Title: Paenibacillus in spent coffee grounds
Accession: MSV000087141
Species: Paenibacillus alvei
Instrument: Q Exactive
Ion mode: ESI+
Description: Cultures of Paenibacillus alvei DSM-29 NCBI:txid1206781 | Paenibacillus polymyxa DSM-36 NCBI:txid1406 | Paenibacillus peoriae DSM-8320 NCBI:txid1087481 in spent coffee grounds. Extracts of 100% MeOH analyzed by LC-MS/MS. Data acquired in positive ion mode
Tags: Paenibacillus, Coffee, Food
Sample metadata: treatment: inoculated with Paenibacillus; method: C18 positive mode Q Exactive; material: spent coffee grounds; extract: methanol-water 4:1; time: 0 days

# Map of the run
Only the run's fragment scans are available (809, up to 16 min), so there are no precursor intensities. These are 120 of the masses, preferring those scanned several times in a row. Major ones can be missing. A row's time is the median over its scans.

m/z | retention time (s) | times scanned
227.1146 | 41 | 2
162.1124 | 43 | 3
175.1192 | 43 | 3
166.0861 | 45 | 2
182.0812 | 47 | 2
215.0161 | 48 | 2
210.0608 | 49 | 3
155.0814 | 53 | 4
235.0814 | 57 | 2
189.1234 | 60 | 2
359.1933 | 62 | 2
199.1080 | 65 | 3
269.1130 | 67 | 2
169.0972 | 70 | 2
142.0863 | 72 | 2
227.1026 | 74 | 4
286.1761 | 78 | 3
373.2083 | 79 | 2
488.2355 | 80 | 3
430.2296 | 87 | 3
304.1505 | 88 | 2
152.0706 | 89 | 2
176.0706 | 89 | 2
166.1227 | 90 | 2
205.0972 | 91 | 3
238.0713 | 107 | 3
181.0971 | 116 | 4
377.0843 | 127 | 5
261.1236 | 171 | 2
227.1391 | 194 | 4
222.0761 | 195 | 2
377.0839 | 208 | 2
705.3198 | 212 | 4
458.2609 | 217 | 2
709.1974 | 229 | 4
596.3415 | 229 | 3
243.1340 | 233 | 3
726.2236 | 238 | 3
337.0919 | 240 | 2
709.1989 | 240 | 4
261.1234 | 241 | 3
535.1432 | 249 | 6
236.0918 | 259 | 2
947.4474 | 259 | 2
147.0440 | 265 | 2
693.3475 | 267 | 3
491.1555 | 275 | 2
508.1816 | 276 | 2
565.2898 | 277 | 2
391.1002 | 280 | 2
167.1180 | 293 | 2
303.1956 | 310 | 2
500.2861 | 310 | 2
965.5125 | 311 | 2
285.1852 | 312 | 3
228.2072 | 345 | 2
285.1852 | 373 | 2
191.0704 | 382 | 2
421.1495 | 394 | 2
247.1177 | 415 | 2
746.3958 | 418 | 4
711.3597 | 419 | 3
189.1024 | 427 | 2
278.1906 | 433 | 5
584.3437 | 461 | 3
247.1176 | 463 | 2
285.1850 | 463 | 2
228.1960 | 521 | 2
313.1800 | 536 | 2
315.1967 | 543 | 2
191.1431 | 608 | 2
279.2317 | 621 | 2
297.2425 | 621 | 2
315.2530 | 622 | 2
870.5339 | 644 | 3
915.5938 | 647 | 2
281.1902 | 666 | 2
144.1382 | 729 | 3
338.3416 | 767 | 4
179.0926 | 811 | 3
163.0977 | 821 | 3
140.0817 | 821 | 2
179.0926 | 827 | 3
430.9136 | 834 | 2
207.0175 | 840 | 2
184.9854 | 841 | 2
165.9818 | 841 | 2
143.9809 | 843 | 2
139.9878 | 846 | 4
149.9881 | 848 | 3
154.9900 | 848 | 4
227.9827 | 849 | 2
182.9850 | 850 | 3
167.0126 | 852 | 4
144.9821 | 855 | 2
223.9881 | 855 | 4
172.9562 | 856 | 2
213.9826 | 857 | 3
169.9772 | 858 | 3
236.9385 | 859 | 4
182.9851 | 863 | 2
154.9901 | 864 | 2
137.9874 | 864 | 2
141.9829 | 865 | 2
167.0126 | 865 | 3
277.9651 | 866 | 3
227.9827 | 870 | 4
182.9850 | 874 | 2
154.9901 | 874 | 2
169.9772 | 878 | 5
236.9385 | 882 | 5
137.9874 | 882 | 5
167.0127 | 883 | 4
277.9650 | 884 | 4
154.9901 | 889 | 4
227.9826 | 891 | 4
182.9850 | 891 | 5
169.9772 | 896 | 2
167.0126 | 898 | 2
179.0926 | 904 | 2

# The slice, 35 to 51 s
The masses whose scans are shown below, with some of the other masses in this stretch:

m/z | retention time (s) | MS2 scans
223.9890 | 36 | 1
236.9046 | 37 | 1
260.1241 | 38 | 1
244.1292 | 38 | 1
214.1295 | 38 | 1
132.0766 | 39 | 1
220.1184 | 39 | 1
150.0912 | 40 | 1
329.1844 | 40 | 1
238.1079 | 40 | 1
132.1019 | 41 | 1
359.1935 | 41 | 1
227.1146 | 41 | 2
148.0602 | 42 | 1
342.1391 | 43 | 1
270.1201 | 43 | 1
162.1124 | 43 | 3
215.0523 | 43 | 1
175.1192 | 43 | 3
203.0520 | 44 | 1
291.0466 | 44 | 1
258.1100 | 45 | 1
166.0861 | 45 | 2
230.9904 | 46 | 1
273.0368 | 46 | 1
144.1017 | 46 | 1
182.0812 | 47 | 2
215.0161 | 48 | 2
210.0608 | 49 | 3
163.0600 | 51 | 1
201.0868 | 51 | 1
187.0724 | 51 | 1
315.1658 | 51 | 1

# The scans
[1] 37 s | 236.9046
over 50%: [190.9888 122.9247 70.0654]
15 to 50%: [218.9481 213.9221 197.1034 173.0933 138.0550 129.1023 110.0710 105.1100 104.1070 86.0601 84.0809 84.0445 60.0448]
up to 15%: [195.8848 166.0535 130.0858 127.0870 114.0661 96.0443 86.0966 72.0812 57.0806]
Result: Unassigned.

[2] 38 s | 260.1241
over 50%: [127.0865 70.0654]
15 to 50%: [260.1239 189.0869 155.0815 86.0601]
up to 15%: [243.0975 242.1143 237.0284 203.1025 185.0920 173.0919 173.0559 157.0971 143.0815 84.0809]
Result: Mass differences fit H2O to 242.1143. [M+H]+ of C10H17N3O5; a weak lead is Gly-Pro-Ser, NCC(=O)N1CCCC1C(=O)NC(CO)C(=O)O or something close to it. Confidence 0.63.

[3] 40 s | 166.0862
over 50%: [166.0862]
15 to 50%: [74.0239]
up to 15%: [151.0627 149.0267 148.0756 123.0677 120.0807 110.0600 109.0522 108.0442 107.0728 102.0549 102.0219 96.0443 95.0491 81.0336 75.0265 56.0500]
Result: Ion formula C9H12NO2+; adduct and structure open. Confidence 0.99.

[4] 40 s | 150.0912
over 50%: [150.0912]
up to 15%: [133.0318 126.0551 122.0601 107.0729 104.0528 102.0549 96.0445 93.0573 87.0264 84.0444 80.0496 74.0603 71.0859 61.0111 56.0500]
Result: Mass differences fit C2H4 to 122.0601. Ion formula C9H12NO+; adduct and structure open. A better scan would help confirm this. Confidence 0.96.

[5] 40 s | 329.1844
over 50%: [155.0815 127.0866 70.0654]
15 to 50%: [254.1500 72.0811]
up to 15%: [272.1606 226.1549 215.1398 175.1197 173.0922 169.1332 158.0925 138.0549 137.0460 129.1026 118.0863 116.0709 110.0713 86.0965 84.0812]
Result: Small ions: 173.0922 C7H13N2O3+, 155.0815 C7H11N2O2+, 127.0866 C6H11N2O+, 72.0811 C4H10N+, 70.0654 C4H8N+. Commonly read as 70.0654 (proline immonium), though other structures fit.

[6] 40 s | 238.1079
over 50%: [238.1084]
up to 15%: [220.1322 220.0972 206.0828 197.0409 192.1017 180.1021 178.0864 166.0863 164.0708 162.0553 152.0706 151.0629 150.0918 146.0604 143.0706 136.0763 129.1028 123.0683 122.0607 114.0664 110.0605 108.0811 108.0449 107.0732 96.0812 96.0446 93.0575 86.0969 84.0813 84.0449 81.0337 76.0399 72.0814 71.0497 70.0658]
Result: Ion formula C12H16NO4+; adduct and structure open. Confidence 0.95.

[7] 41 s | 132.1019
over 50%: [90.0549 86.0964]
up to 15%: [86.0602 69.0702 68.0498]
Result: Ion formula C6H14NO2+; adduct and structure open. Confidence 1.00. Class: Carboxylic acids and derivatives.

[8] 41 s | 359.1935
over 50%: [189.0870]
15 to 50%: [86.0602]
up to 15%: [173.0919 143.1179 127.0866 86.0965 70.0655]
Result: Ion C15H27N4O6+, likely [M+H]+ of C15H26N4O6; structure open. Confidence 0.99.
Structure candidates for C15H26N4O6 [M+H]+, most likely first: CC(C)CC(NC(=O)CN)C(=O)N1CC(O)CC1C(=O)NCC(=O)O (in silico), p=0.10; CCC(C)C(NC(=O)CN)C(=O)N1CC(O)CC1C(=O)NCC(=O)O (in silico), p=0.04; none of these, p=0.86

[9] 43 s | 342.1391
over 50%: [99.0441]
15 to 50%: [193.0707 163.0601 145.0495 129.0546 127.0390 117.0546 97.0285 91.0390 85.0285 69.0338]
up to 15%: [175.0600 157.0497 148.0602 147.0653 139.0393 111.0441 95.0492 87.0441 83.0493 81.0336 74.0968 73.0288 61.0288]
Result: Assigned product ions: 193.0707 C7H13O6+, 145.0495 C6H9O4+, 117.0546 C5H9O3+, 99.0441 C5H7O2+, 85.0285 C4H5O2+, 69.0338 C4H5O+. Ion C12H24NO10+, likely [M+NH4]+ of C12H20O10; structure open. Confidence 0.95.

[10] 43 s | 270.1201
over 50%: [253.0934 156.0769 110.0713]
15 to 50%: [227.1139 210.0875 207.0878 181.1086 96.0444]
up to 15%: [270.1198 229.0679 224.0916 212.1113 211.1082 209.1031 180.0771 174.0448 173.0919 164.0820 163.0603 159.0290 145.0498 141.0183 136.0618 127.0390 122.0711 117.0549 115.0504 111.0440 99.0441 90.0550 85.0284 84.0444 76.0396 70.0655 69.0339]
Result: Fragments: 156.0769 C6H10N3O2+, 110.0713 C5H8N3+. Ion C10H16N5O4+, likely [M+H]+ of C10H15N5O4; structure open. Confidence 0.96.
Structure candidates for C10H15N5O4 [M+H]+, most likely first: NC(=O)NCCC(=O)NC(Cc1c[nH]cn1)C(=O)O (in silico), p=0.23; none of these, p=0.77

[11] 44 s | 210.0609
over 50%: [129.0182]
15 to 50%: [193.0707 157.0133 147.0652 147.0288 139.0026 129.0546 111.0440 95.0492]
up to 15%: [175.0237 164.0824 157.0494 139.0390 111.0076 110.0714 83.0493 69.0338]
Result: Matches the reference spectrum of Citric acid. Formula C6H8O7, ion [M+NH4]+, structure O=C(O)CC(O)(CC(=O)O)C(=O)O.

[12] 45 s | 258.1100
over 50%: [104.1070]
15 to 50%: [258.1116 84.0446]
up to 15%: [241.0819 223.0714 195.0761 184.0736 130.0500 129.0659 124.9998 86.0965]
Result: Tentative composition C8H21NO6P+. Confidence 0.75.

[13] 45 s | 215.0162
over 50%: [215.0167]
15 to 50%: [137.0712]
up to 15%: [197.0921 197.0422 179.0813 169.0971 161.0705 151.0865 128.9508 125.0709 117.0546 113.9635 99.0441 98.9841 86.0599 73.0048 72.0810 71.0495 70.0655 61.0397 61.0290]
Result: Elutes with scan 11, and together they fit one molecule, C6H8O7, as [M+NH4]+ there and [M+Na]+ here. Without that clue: Likely inorganic or metal-containing ion. A better scan would help confirm this. Confidence 0.78.

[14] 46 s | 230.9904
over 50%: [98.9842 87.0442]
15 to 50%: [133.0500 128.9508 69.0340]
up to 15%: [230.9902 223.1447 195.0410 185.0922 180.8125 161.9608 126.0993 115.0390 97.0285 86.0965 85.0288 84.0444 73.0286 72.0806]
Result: Comes out with scan 11, and together they fit one molecule, C6H8O7, as [M+NH4]+ there and [M+K]+ here. Tentatively Citric acid, O=C(O)CC(O)(CC(=O)O)C(=O)O (C6H8O7, [M+K]+). This ion alone may not settle the call. Confidence 0.58.

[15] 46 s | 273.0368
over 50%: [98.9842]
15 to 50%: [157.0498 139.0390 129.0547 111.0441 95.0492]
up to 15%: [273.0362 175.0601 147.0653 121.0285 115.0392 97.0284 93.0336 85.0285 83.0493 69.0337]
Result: Peaks explained: 139.0390 C7H7O3+, 111.0441 C6H7O2+, 98.9842 H4O4P+. Level 3: related to the [M+H-H2O]+ ion of 6-phosphogluconic acid, O=C(O)C(O)C(O)C(O)C(O)COP(=O)(O)O, with +CH2 (+14.0157 Da). Ion formula C7H14O9P+. The link is tentative.

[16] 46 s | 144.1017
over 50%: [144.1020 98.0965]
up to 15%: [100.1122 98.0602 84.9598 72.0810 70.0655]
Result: Peaks explained: 98.0965 C6H12N+, 98.0602 C5H8NO+. Ion formula C7H14NO2+; adduct and structure open. Confidence 1.00.

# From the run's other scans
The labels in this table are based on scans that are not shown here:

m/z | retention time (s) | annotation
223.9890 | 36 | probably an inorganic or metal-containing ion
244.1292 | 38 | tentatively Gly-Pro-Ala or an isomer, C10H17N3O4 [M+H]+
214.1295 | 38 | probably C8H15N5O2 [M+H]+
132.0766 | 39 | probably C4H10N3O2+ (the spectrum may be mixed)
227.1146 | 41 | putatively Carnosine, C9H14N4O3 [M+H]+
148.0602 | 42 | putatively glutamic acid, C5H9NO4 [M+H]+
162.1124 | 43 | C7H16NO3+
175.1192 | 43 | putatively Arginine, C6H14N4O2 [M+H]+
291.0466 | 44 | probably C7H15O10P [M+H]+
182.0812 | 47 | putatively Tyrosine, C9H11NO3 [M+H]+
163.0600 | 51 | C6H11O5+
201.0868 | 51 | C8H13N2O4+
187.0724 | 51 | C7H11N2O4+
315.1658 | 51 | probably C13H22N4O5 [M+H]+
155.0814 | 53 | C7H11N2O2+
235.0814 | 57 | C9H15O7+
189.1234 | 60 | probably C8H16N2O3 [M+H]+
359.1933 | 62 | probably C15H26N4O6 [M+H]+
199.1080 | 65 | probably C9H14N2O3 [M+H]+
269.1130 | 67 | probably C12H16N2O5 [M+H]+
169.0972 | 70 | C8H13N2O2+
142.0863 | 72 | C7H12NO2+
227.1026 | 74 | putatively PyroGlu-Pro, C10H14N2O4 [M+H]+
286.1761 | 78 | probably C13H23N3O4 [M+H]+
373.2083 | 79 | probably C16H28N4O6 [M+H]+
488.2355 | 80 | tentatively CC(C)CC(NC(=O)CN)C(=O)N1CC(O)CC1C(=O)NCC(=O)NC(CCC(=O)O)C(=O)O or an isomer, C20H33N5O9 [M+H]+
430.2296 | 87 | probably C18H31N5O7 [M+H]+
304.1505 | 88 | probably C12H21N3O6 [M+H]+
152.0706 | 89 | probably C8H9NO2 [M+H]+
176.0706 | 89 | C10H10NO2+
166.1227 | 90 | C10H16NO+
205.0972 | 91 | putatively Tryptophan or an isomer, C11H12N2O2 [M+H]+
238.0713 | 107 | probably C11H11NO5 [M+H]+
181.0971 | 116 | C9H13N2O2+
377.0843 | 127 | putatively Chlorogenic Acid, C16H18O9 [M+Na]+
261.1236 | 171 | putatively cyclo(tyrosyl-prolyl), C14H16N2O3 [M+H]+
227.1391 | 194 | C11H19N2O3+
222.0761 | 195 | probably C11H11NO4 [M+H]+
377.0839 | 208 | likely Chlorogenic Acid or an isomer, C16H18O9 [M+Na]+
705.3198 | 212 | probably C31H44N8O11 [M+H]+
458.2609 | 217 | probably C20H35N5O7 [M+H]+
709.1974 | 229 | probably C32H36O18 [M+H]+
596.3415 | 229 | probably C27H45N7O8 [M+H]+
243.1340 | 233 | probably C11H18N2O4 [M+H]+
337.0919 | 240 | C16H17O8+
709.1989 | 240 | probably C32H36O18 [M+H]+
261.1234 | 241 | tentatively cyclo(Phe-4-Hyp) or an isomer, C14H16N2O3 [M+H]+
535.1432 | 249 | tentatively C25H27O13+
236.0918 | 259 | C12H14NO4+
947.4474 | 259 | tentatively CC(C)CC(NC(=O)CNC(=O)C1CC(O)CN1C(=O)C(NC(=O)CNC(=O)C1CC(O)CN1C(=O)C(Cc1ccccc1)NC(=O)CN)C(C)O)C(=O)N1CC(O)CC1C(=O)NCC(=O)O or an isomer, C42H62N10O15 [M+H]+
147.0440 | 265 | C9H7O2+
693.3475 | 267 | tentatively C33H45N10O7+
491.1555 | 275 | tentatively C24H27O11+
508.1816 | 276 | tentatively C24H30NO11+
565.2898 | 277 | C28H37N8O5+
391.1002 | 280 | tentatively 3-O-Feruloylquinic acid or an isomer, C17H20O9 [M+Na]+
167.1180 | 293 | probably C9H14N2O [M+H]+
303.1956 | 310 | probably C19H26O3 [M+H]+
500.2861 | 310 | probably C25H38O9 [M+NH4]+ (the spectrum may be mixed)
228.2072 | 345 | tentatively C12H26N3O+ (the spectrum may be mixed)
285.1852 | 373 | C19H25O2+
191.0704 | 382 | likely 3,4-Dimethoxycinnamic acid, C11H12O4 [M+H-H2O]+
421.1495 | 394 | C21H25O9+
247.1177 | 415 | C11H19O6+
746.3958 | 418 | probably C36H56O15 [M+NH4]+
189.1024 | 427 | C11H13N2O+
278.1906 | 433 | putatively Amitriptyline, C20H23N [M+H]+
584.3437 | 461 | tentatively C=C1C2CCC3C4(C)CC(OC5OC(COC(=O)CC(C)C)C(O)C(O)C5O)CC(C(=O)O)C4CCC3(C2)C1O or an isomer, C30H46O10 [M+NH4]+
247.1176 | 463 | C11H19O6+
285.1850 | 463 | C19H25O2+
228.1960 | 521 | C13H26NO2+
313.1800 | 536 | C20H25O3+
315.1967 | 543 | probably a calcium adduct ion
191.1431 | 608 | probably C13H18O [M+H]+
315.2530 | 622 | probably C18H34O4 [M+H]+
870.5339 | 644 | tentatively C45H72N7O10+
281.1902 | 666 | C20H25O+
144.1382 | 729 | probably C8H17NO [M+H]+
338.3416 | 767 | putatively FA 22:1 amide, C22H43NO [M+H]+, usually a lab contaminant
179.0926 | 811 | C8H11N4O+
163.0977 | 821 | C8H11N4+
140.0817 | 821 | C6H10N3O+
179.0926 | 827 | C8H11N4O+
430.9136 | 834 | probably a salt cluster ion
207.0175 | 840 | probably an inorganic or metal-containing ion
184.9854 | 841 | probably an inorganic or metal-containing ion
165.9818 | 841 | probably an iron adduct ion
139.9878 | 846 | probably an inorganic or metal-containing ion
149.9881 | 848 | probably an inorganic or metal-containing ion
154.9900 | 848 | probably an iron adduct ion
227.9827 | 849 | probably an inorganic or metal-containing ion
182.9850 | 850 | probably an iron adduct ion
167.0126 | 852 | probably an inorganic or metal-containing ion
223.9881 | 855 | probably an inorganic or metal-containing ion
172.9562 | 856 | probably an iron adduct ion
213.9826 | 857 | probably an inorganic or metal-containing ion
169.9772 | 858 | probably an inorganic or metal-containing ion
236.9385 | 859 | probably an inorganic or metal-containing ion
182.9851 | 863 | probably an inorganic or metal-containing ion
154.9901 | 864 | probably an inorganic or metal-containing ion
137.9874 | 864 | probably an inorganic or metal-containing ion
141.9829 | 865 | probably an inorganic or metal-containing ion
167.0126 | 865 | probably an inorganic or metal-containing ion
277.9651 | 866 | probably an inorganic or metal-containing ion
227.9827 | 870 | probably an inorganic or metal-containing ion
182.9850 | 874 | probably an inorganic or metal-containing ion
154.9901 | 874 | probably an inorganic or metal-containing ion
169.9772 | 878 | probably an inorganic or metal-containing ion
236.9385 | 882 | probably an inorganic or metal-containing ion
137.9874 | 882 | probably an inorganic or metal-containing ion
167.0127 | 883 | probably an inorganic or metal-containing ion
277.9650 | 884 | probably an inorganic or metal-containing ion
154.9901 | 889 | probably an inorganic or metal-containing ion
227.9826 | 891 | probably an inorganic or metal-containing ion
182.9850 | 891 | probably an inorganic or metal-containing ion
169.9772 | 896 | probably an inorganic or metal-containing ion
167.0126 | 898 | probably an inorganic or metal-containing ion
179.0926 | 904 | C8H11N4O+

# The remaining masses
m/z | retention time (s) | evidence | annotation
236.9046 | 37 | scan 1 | unassigned
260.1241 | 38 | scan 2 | tentatively Gly-Pro-Ser or an isomer, C10H17N3O5 [M+H]+
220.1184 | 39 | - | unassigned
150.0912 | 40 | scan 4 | probably C9H12NO+
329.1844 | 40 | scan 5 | unassigned
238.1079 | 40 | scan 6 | C12H16NO4+
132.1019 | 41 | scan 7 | C6H14NO2+
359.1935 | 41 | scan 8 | probably C15H26N4O6 [M+H]+
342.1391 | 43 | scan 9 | probably C12H20O10 [M+NH4]+
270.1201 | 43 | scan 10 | probably C10H15N5O4 [M+H]+
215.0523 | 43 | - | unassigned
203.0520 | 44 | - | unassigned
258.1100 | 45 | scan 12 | tentatively C8H21NO6P+
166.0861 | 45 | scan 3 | C9H12NO2+
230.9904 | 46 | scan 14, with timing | probably [M+K]+ of the molecule that gives 210.0608 (putatively Citric acid)
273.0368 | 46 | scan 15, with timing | probably [M+H-H2O]+ of the molecule that gives 291.0466 (C7H15O10P)
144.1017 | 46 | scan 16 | C7H14NO2+
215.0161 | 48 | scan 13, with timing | probably [M+Na]+ of the molecule that gives 210.0608 (putatively Citric acid)
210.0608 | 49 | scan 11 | putatively Citric acid, C6H8O7 [M+NH4]+
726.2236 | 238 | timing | probably [M+NH4]+ of the molecule that gives 709.1989 (C32H36O18)
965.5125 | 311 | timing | probably [2M+H]+ of the molecule that gives 500.2861 (C25H38O9)
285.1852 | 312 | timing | probably [M+H-H2O]+ of the molecule that gives 303.1956 (C19H26O3)
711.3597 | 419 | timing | probably [M+H-H2O]+ of the molecule that gives 746.3958 (C36H56O15)
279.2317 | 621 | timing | probably [M+H-2H2O]+ of the molecule that gives 315.2530 (C18H34O4)
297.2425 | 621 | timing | probably [M+H-H2O]+ of the molecule that gives 315.2530 (C18H34O4)
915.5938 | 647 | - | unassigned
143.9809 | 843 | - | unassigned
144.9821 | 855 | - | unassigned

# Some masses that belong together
- At 44 s, 2 masses probably come from one molecule, C7H15O10P: 291.0466 [M+H]+ and 273.0368 [M+H-H2O]+.
- At 49 s, 3 masses probably come from one molecule, putatively Citric acid (C6H8O7): 210.0608 [M+NH4]+, 215.0161 [M+Na]+ and 230.9904 [M+K]+.
- At 240 s, 2 masses probably come from one molecule, C32H36O18: 709.1989 [M+H]+ and 726.2236 [M+NH4]+.
- At 310 s, 2 masses probably come from one molecule, C19H26O3: 303.1956 [M+H]+ and 285.1852 [M+H-H2O]+.
- At 310 s, 2 masses probably come from one molecule, C25H38O9: 500.2861 [M+NH4]+ and 965.5125 [2M+H]+.
- At 418 s, 2 masses probably come from one molecule, C36H56O15: 746.3958 [M+NH4]+ and 711.3597 [M+H-H2O]+.
- At 622 s, 3 masses probably come from one molecule, C18H34O4: 315.2530 [M+H]+, 297.2425 [M+H-H2O]+ and 279.2317 [M+H-2H2O]+.